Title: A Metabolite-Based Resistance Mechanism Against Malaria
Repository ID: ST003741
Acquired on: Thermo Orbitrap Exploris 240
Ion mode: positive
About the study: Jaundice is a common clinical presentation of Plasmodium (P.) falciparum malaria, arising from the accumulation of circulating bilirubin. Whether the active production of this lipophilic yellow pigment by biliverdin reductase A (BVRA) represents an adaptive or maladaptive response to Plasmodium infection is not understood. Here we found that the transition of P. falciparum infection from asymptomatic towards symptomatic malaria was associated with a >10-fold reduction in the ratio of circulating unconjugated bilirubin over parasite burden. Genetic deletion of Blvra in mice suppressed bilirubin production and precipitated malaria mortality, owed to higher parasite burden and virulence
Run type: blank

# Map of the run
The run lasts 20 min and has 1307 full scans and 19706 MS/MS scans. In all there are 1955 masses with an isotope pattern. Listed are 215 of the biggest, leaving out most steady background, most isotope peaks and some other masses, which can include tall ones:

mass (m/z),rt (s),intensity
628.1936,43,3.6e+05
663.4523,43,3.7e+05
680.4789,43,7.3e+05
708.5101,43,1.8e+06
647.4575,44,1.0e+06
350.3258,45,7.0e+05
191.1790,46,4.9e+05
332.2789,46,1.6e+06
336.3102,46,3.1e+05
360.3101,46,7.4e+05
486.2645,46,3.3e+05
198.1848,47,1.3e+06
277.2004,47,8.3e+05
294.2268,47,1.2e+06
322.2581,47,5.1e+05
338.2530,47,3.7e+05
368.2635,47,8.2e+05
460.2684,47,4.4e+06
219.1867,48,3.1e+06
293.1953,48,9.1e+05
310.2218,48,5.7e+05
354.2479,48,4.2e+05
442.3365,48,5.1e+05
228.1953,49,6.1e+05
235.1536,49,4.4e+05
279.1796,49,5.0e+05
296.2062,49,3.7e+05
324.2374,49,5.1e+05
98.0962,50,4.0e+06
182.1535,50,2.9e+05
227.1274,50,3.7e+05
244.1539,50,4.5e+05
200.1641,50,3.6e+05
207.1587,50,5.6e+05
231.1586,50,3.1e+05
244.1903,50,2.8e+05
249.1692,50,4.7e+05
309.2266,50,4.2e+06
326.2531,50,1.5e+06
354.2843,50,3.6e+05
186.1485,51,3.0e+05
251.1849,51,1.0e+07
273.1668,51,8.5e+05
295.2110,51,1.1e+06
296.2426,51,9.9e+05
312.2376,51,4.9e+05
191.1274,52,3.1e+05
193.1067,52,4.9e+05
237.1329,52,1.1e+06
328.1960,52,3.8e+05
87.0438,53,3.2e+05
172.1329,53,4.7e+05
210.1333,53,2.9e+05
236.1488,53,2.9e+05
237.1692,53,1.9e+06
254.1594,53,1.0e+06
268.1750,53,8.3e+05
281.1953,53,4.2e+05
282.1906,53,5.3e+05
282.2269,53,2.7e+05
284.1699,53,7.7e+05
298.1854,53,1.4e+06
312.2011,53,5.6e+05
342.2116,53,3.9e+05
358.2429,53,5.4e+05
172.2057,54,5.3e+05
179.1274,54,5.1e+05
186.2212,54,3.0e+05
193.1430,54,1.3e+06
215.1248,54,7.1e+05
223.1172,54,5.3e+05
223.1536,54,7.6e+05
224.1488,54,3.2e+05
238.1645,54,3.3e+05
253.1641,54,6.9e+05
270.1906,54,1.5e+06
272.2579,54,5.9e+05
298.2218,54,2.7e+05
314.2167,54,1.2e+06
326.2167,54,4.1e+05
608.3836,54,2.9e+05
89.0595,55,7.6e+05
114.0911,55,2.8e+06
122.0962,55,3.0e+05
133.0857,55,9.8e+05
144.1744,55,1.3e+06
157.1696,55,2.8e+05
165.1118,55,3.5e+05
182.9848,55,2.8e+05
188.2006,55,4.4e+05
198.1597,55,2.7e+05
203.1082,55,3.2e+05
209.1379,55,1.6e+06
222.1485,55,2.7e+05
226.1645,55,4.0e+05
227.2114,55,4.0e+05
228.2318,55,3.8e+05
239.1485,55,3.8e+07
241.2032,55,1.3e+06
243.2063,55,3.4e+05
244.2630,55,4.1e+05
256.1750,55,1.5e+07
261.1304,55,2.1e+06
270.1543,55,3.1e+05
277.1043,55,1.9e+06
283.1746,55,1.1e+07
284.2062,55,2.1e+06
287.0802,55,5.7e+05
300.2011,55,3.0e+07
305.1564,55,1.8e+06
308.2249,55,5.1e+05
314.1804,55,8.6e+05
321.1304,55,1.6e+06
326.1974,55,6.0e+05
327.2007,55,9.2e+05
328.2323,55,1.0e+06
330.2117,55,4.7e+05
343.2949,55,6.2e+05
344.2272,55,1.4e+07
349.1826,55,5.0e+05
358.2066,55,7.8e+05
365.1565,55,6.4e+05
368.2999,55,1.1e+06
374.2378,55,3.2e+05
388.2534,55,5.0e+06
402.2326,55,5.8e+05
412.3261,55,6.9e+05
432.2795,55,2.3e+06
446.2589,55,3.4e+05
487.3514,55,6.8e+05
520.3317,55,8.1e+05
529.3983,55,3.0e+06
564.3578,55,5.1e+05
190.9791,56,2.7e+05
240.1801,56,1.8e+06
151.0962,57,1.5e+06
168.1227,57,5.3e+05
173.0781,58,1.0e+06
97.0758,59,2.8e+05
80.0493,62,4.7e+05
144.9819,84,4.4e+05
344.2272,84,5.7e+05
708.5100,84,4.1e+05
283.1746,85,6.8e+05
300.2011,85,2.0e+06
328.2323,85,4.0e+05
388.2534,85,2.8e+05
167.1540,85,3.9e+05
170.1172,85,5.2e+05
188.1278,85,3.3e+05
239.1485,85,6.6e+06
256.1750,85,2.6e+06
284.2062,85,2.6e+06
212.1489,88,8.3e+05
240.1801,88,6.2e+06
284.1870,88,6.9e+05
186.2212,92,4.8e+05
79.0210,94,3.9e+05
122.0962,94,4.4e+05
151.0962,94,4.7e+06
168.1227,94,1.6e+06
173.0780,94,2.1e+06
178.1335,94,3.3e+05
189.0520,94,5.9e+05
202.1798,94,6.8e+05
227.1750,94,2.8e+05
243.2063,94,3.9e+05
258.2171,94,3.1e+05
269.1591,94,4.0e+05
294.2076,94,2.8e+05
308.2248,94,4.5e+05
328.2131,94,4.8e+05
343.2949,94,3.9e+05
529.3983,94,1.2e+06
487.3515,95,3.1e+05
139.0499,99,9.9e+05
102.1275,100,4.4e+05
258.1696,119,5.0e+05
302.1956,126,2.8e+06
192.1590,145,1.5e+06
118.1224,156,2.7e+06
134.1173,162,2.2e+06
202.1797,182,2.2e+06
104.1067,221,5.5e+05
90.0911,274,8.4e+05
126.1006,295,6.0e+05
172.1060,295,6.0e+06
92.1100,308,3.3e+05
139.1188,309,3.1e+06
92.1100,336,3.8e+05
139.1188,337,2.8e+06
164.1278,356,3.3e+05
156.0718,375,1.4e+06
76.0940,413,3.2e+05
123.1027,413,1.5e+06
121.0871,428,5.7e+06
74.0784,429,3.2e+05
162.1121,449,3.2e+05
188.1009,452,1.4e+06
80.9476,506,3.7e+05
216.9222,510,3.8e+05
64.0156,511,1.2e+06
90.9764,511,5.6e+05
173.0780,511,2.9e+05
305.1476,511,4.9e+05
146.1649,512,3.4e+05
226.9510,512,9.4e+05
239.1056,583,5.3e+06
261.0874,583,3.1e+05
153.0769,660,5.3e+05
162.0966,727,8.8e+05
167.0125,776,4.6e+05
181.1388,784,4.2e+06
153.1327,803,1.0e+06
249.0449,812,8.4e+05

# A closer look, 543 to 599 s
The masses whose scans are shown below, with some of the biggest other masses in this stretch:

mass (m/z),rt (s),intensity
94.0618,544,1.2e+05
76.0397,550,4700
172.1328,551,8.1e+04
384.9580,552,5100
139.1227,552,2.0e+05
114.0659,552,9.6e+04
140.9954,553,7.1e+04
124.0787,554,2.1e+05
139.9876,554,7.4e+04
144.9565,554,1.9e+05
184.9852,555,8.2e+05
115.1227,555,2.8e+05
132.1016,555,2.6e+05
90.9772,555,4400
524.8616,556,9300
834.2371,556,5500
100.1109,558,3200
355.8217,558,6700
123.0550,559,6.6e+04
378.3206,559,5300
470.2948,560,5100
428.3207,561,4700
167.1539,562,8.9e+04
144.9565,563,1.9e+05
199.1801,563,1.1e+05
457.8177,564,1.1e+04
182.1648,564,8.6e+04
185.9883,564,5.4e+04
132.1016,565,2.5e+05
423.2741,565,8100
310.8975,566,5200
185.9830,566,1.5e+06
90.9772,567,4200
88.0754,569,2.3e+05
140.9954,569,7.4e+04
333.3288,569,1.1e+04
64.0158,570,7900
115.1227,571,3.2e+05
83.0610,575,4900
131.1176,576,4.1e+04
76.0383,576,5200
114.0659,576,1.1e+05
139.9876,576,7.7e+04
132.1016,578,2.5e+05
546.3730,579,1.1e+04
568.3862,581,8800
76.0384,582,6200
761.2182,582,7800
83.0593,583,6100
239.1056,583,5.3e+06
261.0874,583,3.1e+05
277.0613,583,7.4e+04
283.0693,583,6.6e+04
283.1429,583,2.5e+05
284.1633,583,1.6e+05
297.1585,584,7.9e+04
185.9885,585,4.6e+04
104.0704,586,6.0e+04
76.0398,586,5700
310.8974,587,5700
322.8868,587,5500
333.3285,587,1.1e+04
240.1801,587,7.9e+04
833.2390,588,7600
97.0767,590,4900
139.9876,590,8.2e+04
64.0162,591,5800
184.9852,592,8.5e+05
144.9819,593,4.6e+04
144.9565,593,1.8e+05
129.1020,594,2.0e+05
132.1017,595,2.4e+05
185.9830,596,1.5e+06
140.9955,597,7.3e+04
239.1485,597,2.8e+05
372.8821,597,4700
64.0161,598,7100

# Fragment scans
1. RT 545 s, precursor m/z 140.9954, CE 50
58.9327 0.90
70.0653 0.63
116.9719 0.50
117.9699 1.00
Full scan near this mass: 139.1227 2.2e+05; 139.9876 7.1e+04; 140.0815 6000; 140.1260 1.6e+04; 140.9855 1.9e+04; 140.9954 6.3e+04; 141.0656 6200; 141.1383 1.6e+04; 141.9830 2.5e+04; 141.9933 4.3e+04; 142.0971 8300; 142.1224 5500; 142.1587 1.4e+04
Likely inorganic or metal-containing ion. A better scan would help confirm this.

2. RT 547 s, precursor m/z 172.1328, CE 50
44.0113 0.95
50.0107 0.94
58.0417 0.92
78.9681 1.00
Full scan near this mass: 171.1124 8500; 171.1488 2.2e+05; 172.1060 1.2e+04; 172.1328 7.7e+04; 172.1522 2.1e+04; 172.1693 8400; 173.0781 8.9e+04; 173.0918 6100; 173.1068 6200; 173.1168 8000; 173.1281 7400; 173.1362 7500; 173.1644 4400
Ion formula probably C9H18NO2+. Some main peaks are unassigned, so the spectrum may be mixed.

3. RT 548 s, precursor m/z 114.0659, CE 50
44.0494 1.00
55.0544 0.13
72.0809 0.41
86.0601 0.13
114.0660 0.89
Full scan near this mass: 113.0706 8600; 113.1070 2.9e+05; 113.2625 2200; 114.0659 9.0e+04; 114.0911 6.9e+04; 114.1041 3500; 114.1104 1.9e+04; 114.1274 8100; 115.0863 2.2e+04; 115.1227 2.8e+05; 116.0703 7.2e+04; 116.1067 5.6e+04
Likely formula C4H7N3O ([M+H]+, ion C4H8N3O+). The spectrum may be mixed.
Ranked candidates for C4H7N3O [M+H]+: Creatinine, CN1CC(=O)NC1=N (26%); other (74%)

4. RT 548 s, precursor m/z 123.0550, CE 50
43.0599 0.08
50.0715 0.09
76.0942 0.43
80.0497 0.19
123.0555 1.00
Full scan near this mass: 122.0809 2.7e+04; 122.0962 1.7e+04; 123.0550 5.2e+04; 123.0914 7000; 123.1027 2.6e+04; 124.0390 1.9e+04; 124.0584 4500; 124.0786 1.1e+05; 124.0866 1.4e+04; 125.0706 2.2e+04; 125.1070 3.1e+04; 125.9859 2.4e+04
Losses from the precursor: HNCO to 80.0497. Ion formula C6H7N2O+; adduct and structure open. A better scan would help confirm this.

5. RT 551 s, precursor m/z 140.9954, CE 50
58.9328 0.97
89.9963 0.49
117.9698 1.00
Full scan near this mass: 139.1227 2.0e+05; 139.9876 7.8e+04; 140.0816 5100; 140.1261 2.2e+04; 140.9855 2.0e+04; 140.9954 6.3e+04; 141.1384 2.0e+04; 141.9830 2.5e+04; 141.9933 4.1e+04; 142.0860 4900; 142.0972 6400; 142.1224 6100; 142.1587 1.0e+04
Likely inorganic or metal-containing ion. A better scan would help confirm this.

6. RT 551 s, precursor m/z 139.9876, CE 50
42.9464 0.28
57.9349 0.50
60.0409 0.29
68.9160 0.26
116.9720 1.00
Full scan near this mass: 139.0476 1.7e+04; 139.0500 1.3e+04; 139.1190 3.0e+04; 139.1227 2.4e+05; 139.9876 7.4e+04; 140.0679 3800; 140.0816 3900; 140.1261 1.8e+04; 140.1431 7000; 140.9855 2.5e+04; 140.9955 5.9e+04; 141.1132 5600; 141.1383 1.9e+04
Likely inorganic or metal-containing ion.

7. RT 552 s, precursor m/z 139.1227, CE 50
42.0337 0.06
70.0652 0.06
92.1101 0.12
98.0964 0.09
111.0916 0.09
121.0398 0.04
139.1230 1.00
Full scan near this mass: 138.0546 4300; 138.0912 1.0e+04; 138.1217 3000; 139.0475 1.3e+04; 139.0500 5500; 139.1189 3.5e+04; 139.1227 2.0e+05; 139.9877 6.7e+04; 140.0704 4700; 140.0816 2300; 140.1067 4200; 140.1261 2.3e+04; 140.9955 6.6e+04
Losses from the precursor: C2H4 to 111.0916. Ion formula C8H15N2+; adduct and structure open.

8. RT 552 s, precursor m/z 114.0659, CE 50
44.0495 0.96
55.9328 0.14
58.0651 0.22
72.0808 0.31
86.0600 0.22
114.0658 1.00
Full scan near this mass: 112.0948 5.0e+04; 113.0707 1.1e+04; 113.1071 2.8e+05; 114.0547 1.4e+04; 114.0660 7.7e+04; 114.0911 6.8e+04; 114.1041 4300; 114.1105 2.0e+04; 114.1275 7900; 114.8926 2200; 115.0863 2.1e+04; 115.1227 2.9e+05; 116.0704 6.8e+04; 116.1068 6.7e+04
Likely formula C4H7N3O ([M+H]+, ion C4H8N3O+). The spectrum may be mixed.

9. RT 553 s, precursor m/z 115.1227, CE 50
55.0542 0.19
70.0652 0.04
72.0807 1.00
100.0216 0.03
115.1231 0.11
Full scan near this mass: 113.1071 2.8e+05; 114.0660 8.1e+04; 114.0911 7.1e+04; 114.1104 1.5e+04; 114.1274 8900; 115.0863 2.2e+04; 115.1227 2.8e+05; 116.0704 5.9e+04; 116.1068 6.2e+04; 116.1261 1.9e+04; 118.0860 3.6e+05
Fragment formulas: 72.0807 C4H10N+, 70.0652 C4H8N+, 55.0542 C4H7+. Likely formula C6H14N2 ([M+H]+, ion C6H15N2+).
Ranked candidates for C6H14N2 [M+H]+: 2,4,5-trimethylimidazolidine, CC1NC(C)C(C)N1 (5%); 2-methyl-1,3-diazepane, CC1NCCCCN1 (4%); N'-ethenylbutane-1,4-diamine, C=CNCCCCN (4%); 2-(aziridin-1-yl)-2-methylpropan-1-amine, CC(C)(CN)N1CC1 (3%); other (84%)

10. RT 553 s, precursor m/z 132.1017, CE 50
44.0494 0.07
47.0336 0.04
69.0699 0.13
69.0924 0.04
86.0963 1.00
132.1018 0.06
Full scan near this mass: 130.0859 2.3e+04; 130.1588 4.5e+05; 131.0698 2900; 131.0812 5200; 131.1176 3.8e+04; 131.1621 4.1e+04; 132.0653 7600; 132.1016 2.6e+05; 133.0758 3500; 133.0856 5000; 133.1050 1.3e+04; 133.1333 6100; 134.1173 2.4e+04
Losses from the precursor: CH2O2 to 86.0963. [M+H]+ of C6H13NO2; probably Leucine, CC(C)CC(N)C(=O)O or a near isomer.

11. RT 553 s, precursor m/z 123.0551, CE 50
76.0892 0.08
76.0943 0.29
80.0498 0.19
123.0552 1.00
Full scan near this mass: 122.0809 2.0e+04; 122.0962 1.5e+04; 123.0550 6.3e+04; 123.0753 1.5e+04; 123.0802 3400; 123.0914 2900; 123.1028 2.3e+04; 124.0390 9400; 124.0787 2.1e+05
Losses from the precursor: HNCO to 80.0498. Ion formula C6H7N2O+; adduct and structure open. A better scan would help confirm this.

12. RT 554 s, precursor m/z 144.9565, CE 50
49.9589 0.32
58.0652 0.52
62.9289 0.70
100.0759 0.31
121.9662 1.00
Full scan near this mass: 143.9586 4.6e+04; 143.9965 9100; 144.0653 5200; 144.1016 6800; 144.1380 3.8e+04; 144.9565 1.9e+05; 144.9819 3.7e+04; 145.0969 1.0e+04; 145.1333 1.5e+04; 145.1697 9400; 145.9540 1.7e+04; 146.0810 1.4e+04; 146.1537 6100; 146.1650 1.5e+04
Likely inorganic or metal-containing ion.

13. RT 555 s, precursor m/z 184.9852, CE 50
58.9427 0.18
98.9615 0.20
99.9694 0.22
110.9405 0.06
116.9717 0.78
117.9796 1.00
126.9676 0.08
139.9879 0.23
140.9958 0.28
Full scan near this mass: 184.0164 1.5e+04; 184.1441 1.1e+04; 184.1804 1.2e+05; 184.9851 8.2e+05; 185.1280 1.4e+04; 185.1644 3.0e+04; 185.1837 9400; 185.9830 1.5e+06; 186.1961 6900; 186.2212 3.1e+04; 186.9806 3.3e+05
Likely inorganic or metal-containing ion.

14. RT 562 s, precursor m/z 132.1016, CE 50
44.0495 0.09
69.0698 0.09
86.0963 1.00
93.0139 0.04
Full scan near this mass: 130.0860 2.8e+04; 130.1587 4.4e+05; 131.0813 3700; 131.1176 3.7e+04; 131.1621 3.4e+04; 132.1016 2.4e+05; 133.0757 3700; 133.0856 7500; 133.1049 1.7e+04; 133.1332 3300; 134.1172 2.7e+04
Losses from the precursor: CH2O2 to 86.0963. Assigned product ions: 86.0963 C5H12N+, 44.0495 C2H6N+. [M+H]+ of C6H13NO2; probably Leucine, CC(C)CC(N)C(=O)O or a near isomer. Likely class: Carboxylic acids and derivatives.

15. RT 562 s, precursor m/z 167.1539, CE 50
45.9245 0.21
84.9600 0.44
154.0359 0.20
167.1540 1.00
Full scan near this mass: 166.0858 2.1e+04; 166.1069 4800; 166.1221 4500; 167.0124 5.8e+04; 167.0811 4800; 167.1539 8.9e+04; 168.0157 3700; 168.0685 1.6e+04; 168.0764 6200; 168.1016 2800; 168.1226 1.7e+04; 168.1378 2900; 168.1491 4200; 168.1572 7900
Ion formula probably C10H19N2+. A better scan would help confirm this.

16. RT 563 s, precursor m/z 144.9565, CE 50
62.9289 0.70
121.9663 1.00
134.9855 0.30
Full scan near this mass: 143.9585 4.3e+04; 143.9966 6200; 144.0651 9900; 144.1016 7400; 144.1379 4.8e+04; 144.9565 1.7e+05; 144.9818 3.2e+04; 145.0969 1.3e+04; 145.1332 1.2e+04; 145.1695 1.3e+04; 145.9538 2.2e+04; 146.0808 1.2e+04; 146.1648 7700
Likely inorganic or metal-containing ion.

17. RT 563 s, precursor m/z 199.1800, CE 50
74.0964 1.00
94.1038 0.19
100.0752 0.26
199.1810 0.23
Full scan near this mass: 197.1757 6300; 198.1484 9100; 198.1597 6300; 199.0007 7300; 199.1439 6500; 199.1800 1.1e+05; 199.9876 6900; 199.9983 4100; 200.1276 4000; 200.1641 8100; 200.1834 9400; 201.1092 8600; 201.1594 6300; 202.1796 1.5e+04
Likely formula C11H22N2O ([M+H]+, ion C11H23N2O+).
Ranked candidates for C11H22N2O [M+H]+: 3-cyclohexyl-1,1-diethylurea, CCN(CC)C(=O)NC1CCCCC1 (26%); other (74%)

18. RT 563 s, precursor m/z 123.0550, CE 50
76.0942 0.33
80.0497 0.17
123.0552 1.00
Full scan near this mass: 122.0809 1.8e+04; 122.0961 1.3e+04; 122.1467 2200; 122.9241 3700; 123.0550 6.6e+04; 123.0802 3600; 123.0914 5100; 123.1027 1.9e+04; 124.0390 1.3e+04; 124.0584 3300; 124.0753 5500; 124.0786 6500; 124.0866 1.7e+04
Losses from the precursor: HNCO to 80.0497. Ion formula C6H7N2O+; adduct and structure open. A better scan would help confirm this.

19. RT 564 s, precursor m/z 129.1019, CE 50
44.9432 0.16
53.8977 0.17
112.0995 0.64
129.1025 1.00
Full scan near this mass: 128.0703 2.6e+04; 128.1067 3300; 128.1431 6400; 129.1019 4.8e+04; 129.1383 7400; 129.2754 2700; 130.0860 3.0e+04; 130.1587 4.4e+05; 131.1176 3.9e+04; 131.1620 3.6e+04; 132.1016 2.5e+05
Likely formula C6H12N2O ([M+H]+, ion C6H13N2O+).

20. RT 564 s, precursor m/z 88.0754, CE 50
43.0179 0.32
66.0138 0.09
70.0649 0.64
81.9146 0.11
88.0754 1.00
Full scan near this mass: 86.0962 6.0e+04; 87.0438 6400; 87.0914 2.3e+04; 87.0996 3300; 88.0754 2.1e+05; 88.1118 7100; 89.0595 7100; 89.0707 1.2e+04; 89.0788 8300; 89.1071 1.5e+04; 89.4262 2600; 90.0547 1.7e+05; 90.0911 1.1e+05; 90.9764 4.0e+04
Losses from the precursor: H2O to 70.0649, C2H7N to 43.0179. Fragment formulas: 70.0649 C4H8N+, 43.0179 C2H3O+. Likely formula C4H9NO ([M+H]+, ion C4H10NO+).
Ranked candidates for C4H9NO [M+H]+: 2-(1-Aziridinyl)ethanol, OCCN1CC1 (25%); 3-aminobut-3-en-2-ol, C=C(N)C(C)O (4%); (1-methylaziridin-2-yl)methanol, CN1CC1CO (3%); other (68%)

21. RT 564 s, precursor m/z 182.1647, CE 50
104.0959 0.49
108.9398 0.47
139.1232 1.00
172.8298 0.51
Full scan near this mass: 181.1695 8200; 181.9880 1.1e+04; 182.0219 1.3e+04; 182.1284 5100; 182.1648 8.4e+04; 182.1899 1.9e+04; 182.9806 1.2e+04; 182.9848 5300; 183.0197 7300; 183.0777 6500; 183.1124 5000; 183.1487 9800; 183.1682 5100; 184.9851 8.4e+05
Ion formula C10H20N3+; adduct and structure open. A better scan would help confirm this. Some main peaks are unassigned, so the spectrum may be mixed.

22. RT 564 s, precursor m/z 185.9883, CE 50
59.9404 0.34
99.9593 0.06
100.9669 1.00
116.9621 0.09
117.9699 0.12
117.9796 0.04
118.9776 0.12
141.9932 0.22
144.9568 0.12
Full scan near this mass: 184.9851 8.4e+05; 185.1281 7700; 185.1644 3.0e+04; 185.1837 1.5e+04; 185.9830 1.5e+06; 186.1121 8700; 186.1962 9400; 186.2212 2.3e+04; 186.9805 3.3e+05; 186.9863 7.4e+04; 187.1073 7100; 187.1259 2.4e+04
Likely inorganic or metal-containing ion. The spectrum may be mixed.

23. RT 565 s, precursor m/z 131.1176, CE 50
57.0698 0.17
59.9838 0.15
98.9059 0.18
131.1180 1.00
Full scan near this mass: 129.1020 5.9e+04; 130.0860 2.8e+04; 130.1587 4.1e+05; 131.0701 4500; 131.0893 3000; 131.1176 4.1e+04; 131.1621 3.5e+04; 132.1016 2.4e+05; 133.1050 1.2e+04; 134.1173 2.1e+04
Ion formula probably C6H15N2O+. The spectrum may be mixed.

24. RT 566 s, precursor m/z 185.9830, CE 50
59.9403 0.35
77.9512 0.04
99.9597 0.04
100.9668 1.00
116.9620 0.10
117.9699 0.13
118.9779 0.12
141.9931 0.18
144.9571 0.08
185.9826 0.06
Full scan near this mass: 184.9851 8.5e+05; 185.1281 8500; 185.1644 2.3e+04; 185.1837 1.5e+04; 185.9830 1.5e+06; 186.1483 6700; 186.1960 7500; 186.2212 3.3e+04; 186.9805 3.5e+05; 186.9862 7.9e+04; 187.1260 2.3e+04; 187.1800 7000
Likely inorganic or metal-containing ion.

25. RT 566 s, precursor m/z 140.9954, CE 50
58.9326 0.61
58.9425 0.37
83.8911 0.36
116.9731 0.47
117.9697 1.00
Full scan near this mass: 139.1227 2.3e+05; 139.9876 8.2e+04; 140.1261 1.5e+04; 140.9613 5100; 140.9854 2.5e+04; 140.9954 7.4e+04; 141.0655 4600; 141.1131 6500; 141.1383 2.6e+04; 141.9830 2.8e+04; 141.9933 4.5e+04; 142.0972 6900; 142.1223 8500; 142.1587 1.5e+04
Likely inorganic or metal-containing ion. The spectrum may be mixed.

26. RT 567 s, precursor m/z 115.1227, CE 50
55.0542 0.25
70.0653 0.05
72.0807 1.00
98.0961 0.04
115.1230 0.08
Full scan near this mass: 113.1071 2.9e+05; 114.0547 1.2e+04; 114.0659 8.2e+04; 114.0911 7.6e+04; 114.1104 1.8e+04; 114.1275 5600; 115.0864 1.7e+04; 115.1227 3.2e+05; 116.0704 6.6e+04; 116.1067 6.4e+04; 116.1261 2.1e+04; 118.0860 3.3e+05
Likely formula C6H14N2 ([M+H]+, ion C6H15N2+).
Ranked candidates for C6H14N2 [M+H]+: 2,4,5-trimethylimidazolidine, CC1NC(C)C(C)N1 (5%); 2-methyl-1,3-diazepane, CC1NCCCCN1 (4%); N'-ethenylbutane-1,4-diamine, C=CNCCCCN (4%); 2-(aziridin-1-yl)-2-methylpropan-1-amine, CC(C)(CN)N1CC1 (3%); other (84%)

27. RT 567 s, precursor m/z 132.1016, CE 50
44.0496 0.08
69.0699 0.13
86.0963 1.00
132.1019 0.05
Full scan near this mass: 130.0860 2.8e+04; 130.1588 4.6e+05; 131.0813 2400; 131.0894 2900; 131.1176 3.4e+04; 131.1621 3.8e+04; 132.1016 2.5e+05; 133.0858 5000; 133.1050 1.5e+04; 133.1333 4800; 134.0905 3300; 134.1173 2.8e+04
Losses from the precursor: CH2O2 to 86.0963. Assigned product ions: 86.0963 C5H12N+, 69.0699 C5H9+. [M+H]+ of C6H13NO2; probably Leucine, CC(C)CC(N)C(=O)O or a near isomer. Likely class: Carboxylic acids and derivatives.

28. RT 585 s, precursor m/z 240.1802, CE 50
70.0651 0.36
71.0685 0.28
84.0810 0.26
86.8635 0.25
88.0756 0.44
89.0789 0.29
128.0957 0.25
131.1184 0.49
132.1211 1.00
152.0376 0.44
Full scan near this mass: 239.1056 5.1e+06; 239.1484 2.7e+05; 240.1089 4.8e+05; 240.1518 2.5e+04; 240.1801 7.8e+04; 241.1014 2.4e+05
Unknown. The spectrum may be mixed.

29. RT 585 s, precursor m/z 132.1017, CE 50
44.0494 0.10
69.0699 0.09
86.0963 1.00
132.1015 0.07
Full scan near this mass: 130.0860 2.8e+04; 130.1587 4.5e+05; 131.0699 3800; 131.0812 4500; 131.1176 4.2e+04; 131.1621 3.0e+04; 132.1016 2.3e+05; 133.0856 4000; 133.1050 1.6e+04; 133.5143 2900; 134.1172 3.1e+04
Losses from the precursor: CH2O2 to 86.0963. [M+H]+ of C6H13NO2; probably Leucine, CC(C)CC(N)C(=O)O or a near isomer. Likely class: Carboxylic acids and derivatives.

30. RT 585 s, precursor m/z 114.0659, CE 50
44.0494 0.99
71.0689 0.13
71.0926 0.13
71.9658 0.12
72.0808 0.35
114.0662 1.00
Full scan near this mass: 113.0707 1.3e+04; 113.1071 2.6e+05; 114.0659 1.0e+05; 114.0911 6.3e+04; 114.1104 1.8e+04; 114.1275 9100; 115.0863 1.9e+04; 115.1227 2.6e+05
No annotation. The spectrum may be mixed.

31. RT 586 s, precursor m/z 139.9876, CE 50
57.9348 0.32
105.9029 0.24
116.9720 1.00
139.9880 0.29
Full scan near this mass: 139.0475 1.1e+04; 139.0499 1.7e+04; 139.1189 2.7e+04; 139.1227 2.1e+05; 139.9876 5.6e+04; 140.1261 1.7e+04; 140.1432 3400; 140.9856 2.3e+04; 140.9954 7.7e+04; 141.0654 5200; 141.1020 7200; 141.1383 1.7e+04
Likely inorganic or metal-containing ion. A better scan would help confirm this.

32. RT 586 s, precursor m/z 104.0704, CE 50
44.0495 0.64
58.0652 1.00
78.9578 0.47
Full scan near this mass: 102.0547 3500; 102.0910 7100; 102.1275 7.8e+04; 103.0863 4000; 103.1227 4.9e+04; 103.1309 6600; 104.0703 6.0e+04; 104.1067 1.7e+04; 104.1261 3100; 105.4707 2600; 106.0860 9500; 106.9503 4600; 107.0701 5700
Losses from the precursor: CH2O2 to 58.0652, C2H4O2 to 44.0495. Peaks explained: 58.0652 C3H8N+, 44.0495 C2H6N+. Likely formula C4H9NO2 ([M+H]+, ion C4H10NO2+).
Ranked candidates for C4H9NO2 [M+H]+: N-Ethylglycine, CCNCC(=O)O (25%); Dimethylglycine, CN(C)CC(=O)O (6%); Methyl L-alaninate, COC(=O)C(C)N (4%); other (65%)

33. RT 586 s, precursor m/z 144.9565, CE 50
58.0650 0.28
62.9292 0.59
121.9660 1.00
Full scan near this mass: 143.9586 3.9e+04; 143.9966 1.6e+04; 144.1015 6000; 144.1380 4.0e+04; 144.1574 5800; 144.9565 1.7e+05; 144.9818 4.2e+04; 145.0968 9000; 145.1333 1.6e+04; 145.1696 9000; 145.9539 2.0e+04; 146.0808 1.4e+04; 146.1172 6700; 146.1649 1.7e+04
Likely inorganic or metal-containing ion.

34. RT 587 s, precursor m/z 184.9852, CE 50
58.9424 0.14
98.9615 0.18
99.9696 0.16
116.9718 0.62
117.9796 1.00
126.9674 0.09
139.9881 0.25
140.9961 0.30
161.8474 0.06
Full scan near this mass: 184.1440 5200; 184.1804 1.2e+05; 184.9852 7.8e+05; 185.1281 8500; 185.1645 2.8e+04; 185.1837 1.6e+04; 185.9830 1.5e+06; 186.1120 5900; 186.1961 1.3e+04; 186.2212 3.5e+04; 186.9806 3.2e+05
Likely inorganic or metal-containing ion.

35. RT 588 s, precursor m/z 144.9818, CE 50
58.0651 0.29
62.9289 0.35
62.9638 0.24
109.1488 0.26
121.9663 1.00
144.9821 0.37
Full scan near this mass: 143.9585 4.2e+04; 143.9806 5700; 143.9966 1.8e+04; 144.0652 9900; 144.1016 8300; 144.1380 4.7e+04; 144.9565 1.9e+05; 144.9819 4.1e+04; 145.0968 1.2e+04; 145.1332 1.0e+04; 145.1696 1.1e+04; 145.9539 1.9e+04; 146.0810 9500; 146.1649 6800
Likely inorganic or metal-containing ion. The spectrum may be mixed.

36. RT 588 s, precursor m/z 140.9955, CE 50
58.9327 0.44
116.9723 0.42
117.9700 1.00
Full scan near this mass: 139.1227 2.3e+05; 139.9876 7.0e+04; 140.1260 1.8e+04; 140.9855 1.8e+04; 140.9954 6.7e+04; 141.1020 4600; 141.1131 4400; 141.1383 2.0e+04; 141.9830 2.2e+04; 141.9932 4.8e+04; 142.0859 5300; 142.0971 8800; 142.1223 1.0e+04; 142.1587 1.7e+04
Likely inorganic or metal-containing ion. A better scan would help confirm this.

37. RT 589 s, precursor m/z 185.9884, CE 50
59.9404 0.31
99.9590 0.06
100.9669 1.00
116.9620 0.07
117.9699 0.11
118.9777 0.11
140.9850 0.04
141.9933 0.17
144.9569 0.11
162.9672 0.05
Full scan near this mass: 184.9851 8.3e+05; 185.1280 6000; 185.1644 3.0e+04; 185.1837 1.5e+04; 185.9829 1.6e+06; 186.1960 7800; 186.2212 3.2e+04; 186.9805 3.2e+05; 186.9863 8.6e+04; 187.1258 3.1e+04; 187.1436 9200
Likely inorganic or metal-containing ion. The spectrum may be mixed.

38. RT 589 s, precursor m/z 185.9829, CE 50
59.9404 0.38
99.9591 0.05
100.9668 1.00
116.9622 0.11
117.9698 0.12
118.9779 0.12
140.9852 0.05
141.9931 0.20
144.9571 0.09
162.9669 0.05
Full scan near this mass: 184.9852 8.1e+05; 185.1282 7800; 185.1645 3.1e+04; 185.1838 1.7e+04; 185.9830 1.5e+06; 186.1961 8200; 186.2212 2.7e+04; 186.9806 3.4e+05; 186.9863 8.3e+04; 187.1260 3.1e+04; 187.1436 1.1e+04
Likely inorganic or metal-containing ion.

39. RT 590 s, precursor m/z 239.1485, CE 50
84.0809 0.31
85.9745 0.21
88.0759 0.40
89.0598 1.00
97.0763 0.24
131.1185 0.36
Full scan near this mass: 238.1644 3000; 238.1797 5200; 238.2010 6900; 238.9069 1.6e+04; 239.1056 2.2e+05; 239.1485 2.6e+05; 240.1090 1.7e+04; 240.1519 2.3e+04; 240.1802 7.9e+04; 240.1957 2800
Not annotated.

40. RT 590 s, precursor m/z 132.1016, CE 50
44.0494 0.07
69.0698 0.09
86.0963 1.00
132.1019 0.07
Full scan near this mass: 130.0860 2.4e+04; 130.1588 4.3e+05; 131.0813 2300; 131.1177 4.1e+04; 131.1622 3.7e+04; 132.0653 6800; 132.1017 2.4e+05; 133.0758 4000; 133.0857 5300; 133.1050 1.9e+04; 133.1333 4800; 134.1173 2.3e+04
Losses from the precursor: CH2O2 to 86.0963. Fragments: 86.0963 C5H12N+, 69.0698 C5H9+, 44.0494 C2H6N+. [M+H]+ of C6H13NO2; probably Leucine, CC(C)CC(N)C(=O)O or a near isomer.

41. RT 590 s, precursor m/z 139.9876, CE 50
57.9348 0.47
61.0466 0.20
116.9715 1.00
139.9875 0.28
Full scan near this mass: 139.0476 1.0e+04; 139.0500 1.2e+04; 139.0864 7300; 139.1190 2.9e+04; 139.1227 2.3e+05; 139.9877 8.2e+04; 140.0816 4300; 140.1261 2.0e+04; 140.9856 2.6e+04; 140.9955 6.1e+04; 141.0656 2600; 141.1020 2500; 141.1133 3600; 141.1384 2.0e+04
Likely inorganic or metal-containing ion. A better scan would help confirm this.

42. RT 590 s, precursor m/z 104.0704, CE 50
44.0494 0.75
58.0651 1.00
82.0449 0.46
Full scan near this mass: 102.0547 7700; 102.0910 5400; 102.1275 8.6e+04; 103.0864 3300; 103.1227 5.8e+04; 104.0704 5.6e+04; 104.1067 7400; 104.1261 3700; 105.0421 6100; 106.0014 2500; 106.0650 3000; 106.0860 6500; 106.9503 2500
Losses from the precursor: CH2O2 to 58.0651, C2H4O2 to 44.0494. Likely formula C4H9NO2 ([M+H]+, ion C4H10NO2+).
Ranked candidates for C4H9NO2 [M+H]+: Dimethylglycine, CN(C)CC(=O)O (26%); N-Ethylglycine, CCNCC(=O)O (5%); Methyl L-alaninate, COC(=O)C(C)N (4%); other (65%)

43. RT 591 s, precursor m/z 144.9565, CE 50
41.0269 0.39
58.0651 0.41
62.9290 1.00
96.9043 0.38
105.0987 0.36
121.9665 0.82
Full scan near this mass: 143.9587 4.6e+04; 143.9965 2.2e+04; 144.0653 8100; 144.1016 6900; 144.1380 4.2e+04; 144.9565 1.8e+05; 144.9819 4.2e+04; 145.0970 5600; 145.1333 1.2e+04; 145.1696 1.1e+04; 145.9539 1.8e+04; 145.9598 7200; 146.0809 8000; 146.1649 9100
Likely inorganic or metal-containing ion. A better scan would help confirm this.

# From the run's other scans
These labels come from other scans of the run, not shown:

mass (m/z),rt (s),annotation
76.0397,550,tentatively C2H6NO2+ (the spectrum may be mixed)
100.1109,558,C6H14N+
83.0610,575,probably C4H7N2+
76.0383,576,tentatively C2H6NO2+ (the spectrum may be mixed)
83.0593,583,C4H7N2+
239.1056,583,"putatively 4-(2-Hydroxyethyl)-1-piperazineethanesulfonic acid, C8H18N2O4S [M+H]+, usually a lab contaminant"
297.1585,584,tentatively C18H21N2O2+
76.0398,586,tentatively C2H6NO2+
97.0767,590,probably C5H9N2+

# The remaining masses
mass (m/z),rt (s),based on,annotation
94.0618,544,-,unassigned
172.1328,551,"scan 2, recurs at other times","tentatively C9H18NO2+ (the spectrum may be mixed) (perhaps background, or a peak's tail)"
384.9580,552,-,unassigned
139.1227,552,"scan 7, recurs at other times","C8H15N2+ (perhaps background, or a peak's tail)"
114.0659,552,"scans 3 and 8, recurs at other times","probably C4H7N3O [M+H]+ (the spectrum may be mixed) (perhaps background, or a peak's tail)"
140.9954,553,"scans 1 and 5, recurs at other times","probably an inorganic or metal-containing ion (perhaps background, or a peak's tail)"
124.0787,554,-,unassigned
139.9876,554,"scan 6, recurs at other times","probably an inorganic or metal-containing ion (perhaps background, or a peak's tail)"
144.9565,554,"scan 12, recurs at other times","probably an inorganic or metal-containing ion (perhaps background, or a peak's tail)"
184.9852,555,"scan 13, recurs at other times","probably an inorganic or metal-containing ion (perhaps background, or a peak's tail)"
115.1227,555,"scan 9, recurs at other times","probably C6H14N2 [M+H]+ (perhaps background, or a peak's tail)"
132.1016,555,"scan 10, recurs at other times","likely Leucine or an isomer, C6H13NO2 [M+H]+ (perhaps background, or a peak's tail)"
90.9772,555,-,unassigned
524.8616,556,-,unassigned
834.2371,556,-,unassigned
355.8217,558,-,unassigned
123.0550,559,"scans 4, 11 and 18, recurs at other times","probably C6H7N2O+ (perhaps background, or a peak's tail)"
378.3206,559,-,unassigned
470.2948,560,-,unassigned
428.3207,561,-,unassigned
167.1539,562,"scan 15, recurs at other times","tentatively C10H19N2+ (perhaps background, or a peak's tail)"
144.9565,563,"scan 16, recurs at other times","probably an inorganic or metal-containing ion (perhaps background, or a peak's tail)"
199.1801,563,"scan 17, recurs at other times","probably C11H22N2O [M+H]+ (perhaps background, or a peak's tail)"
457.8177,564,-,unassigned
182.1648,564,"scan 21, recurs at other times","probably C10H20N3+ (the spectrum may be mixed) (perhaps background, or a peak's tail)"
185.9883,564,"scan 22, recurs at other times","probably an inorganic or metal-containing ion (perhaps background, or a peak's tail)"
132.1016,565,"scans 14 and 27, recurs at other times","likely Leucine or an isomer, C6H13NO2 [M+H]+ (perhaps background, or a peak's tail)"
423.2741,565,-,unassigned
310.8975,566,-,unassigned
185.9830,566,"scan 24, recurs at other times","probably an inorganic or metal-containing ion (perhaps background, or a peak's tail)"
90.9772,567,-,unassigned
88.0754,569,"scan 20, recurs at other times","probably C4H9NO [M+H]+ (perhaps background, or a peak's tail)"
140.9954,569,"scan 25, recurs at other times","probably an inorganic or metal-containing ion (perhaps background, or a peak's tail)"
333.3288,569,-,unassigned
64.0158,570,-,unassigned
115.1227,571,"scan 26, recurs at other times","probably C6H14N2 [M+H]+ (perhaps background, or a peak's tail)"
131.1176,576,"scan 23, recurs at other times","tentatively C6H15N2O+ (the spectrum may be mixed) (perhaps background, or a peak's tail)"
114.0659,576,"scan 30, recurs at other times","unassigned (perhaps background, or a peak's tail)"
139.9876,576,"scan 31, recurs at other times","probably an inorganic or metal-containing ion (perhaps background, or a peak's tail)"
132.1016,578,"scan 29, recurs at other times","likely Leucine or an isomer, C6H13NO2 [M+H]+ (perhaps background, or a peak's tail)"
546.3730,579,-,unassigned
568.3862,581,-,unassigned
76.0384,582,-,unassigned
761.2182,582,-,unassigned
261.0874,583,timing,"probably [M+Na]+ of the molecule that gives 239.1056 (C8H18N2O4S), usually a lab contaminant"
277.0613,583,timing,"probably [M+K]+ of the molecule that gives 239.1056 (C8H18N2O4S), usually a lab contaminant"
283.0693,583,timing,"probably [M+2Na-H]+ of the molecule that gives 239.1056 (C8H18N2O4S), usually a lab contaminant"
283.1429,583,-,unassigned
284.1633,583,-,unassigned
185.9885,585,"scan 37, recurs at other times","probably an inorganic or metal-containing ion (perhaps background, or a peak's tail)"
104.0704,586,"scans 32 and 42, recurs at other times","probably C4H9NO2 [M+H]+ (perhaps background, or a peak's tail)"
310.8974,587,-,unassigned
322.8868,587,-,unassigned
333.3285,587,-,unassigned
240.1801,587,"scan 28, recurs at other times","unassigned (perhaps background, or a peak's tail)"
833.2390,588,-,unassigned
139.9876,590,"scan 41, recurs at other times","probably an inorganic or metal-containing ion (perhaps background, or a peak's tail)"
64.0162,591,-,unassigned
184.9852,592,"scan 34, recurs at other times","probably an inorganic or metal-containing ion (perhaps background, or a peak's tail)"
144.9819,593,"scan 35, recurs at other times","probably an inorganic or metal-containing ion (perhaps background, or a peak's tail)"
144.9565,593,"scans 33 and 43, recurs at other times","probably an inorganic or metal-containing ion (perhaps background, or a peak's tail)"
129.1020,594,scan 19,probably C6H12N2O [M+H]+
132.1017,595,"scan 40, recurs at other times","likely Leucine or an isomer, C6H13NO2 [M+H]+ (perhaps background, or a peak's tail)"
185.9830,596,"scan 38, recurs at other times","probably an inorganic or metal-containing ion (perhaps background, or a peak's tail)"
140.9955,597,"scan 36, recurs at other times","probably an inorganic or metal-containing ion (perhaps background, or a peak's tail)"
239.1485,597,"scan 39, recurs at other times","unassigned (perhaps background, or a peak's tail)"
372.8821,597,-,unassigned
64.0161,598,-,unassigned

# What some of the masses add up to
- At 583 s, 4 masses probably come from one molecule, putatively 4-(2-Hydroxyethyl)-1-piperazineethanesulfonic acid (C8H18N2O4S), usually a lab contaminant: 239.1056 [M+H]+, 261.0874 [M+Na]+, 277.0613 [M+K]+ and 283.0693 [M+2Na-H]+.